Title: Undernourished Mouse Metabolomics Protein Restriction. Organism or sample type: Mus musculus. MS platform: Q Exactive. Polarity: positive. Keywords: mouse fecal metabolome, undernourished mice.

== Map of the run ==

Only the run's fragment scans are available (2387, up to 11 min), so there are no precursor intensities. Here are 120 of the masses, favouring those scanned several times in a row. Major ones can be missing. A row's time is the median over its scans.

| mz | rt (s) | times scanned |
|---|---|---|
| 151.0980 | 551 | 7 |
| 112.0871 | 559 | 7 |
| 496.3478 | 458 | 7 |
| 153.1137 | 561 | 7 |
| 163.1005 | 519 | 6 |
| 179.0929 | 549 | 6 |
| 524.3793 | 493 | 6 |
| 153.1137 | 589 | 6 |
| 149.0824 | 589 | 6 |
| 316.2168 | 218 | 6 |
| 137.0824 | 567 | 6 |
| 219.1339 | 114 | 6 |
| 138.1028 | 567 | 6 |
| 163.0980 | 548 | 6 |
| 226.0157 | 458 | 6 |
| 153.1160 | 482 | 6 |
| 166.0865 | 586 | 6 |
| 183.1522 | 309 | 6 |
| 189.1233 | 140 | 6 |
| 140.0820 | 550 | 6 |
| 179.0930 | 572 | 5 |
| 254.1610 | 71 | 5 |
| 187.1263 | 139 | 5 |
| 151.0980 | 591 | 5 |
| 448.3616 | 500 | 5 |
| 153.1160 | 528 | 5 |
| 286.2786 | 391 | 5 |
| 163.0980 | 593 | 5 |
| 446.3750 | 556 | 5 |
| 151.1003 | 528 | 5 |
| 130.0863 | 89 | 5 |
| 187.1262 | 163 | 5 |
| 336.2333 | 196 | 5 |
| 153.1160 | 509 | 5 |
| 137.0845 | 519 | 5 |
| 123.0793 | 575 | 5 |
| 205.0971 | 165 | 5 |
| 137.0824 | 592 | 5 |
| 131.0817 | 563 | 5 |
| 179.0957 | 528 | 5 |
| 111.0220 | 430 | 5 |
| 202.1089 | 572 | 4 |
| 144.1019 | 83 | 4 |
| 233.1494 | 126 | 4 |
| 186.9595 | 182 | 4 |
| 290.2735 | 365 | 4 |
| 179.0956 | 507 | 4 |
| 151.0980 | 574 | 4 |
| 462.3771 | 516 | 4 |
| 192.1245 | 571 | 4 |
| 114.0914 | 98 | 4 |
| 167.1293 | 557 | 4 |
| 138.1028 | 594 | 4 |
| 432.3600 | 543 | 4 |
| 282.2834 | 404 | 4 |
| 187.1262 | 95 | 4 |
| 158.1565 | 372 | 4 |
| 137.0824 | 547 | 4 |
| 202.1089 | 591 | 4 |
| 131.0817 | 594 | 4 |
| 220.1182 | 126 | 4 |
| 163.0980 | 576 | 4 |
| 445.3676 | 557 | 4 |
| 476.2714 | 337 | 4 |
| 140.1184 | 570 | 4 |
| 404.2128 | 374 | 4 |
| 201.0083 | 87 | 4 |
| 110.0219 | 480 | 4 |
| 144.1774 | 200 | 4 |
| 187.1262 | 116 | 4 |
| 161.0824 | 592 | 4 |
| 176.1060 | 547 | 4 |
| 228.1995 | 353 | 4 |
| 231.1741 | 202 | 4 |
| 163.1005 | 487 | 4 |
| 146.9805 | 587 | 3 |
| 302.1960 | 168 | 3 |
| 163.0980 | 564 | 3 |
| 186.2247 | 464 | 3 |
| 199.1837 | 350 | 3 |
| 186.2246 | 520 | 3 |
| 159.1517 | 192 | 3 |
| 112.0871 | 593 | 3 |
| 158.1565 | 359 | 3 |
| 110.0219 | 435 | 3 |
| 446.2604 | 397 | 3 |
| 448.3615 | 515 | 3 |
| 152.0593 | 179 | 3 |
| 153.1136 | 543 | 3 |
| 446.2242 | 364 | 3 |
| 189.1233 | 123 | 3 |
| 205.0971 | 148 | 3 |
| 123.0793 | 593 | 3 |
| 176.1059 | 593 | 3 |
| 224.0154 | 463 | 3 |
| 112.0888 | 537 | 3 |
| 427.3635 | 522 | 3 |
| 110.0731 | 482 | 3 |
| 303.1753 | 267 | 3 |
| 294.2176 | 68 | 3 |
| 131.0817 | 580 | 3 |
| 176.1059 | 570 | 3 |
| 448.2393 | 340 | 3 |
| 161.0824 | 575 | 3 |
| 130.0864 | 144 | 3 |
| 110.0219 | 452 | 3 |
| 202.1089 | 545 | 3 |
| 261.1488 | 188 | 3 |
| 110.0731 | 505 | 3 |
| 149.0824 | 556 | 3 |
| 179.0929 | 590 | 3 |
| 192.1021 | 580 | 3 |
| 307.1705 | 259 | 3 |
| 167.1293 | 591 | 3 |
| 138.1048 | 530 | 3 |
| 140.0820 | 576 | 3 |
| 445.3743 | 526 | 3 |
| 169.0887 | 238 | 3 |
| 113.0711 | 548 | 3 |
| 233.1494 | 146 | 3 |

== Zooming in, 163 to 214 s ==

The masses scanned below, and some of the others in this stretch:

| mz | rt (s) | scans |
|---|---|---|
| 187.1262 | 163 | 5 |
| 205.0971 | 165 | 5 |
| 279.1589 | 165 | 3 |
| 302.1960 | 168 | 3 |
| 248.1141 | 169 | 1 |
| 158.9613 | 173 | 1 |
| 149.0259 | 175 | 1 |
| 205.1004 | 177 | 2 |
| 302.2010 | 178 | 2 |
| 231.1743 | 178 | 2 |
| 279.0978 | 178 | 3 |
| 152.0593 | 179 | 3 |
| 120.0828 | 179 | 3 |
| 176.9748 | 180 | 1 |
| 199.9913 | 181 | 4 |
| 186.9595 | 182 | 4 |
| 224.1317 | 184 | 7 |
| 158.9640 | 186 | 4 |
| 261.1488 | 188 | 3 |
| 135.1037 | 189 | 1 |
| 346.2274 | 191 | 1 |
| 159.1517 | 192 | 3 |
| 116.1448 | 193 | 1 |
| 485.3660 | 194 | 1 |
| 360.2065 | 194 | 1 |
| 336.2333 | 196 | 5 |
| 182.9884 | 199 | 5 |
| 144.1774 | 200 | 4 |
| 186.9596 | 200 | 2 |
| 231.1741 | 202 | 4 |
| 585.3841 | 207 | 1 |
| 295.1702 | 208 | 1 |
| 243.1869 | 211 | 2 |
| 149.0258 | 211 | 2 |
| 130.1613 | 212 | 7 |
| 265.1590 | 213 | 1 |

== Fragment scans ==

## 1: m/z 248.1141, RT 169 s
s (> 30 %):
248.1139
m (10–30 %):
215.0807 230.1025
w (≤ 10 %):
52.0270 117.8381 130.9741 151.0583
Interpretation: Ion C11H14N5O2+, likely [M+H]+ of C11H13N5O2; structure open. A better scan would help confirm this.
Peaks: 215.0807 C10H9N5O+•; 230.1025 C11H12N5O+ loss of H2O; 248.1139 C11H14N5O2+ (precursor)

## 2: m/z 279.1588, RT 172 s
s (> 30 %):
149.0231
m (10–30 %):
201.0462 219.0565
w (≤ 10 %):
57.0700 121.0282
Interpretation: Likely Dibutyl phthalate, CCCCOC(=O)c1ccccc1C(=O)OCCCC or a close isomer (C16H22O4, [M+H]+). Class: Benzene and substituted derivatives.
Peaks: 57.0700 C4H9+; 121.0282 C7H5O2+; 149.0231 C8H5O3+

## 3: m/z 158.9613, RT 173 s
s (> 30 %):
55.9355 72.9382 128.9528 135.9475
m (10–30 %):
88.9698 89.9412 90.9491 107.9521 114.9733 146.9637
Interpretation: Likely salt cluster ion.

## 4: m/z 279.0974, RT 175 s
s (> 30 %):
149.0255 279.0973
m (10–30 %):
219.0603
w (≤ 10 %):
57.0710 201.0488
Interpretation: Best ion formula, uncertain: C13H15N2O5+. This spectrum alone may not be enough to confirm it.

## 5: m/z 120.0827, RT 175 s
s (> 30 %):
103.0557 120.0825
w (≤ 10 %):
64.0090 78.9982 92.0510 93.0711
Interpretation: Neutral losses: NH3 to 103.0557, HCN to 93.0711, C2H4 to 92.0510.

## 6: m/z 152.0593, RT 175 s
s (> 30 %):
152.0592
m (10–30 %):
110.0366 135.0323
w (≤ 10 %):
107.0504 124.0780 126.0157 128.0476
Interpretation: Neutral losses: NH3 to 135.0323. Ranked ion formulas (unconfirmed): C4H11ClN3O+ 0.13.

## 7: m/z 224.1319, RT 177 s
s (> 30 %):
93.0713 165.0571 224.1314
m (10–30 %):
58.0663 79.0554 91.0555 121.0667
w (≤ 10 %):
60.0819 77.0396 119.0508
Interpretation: Neutral losses: C3H9N to 165.0571.

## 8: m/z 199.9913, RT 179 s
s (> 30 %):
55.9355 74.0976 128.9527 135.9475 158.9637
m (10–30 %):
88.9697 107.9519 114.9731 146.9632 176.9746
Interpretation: Likely inorganic or metal-containing ion.

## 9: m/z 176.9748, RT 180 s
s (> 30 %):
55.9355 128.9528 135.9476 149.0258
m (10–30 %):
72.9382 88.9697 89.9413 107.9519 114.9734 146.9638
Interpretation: Likely inorganic or metal-containing ion.

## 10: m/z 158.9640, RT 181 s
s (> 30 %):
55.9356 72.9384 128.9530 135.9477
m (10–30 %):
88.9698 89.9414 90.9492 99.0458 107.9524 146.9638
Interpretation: Likely salt cluster ion.

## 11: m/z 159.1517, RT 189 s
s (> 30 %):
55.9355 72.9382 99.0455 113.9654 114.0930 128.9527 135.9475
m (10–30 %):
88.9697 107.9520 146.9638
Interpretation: Likely inorganic or metal-containing ion.

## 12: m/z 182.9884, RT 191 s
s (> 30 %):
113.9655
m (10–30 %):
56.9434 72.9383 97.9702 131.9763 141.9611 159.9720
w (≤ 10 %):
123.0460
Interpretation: Likely inorganic or metal-containing ion.

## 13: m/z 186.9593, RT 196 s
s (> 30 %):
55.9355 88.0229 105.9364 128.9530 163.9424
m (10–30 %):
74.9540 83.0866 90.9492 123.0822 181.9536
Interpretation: Likely inorganic or metal-containing ion.

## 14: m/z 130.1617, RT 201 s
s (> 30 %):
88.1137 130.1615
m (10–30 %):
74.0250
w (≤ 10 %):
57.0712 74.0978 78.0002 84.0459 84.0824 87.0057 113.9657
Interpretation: Neutral losses: C3H6 to 88.1137, C4H8 to 74.0978.

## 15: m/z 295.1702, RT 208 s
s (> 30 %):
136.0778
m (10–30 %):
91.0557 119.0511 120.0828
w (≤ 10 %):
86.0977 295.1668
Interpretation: No annotation.

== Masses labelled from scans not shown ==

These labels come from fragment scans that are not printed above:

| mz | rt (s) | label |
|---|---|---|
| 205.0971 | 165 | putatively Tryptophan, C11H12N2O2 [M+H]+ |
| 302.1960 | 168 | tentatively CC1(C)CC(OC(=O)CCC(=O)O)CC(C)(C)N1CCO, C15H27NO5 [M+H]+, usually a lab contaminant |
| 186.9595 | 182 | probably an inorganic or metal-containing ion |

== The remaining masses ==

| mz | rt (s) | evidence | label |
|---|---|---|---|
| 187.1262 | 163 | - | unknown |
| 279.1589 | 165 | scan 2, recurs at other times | likely Dibutyl phthalate or an isomer, C16H22O4 [M+H]+, usually a lab contaminant (perhaps background, or a peak's tail) |
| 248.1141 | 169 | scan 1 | probably C11H13N5O2 [M+H]+ |
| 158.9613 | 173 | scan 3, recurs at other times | probably a salt cluster ion (perhaps background, or a peak's tail) |
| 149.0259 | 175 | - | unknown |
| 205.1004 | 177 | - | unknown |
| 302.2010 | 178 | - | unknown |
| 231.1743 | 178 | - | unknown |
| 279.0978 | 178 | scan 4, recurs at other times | tentatively C13H15N2O5+ (perhaps background, or a peak's tail) |
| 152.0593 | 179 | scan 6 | unknown |
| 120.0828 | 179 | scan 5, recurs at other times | unknown (perhaps background, or a peak's tail) |
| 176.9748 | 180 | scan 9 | probably an inorganic or metal-containing ion |
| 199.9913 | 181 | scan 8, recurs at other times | probably an inorganic or metal-containing ion (perhaps background, or a peak's tail) |
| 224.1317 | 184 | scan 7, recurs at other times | unknown (perhaps background, or a peak's tail) |
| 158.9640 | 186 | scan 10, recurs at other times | probably a salt cluster ion (perhaps background, or a peak's tail) |
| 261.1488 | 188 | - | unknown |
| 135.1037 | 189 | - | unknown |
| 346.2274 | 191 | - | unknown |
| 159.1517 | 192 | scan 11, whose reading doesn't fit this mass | unknown |
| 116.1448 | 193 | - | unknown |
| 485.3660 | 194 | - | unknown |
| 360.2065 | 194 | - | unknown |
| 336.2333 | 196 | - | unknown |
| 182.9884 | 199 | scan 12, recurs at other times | probably an inorganic or metal-containing ion (perhaps background, or a peak's tail) |
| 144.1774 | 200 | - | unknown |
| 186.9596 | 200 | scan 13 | probably an inorganic or metal-containing ion |
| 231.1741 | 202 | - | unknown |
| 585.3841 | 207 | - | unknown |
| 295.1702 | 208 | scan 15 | unknown |
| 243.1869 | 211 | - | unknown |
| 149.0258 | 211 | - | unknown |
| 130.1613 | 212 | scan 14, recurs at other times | unknown (perhaps background, or a peak's tail) |
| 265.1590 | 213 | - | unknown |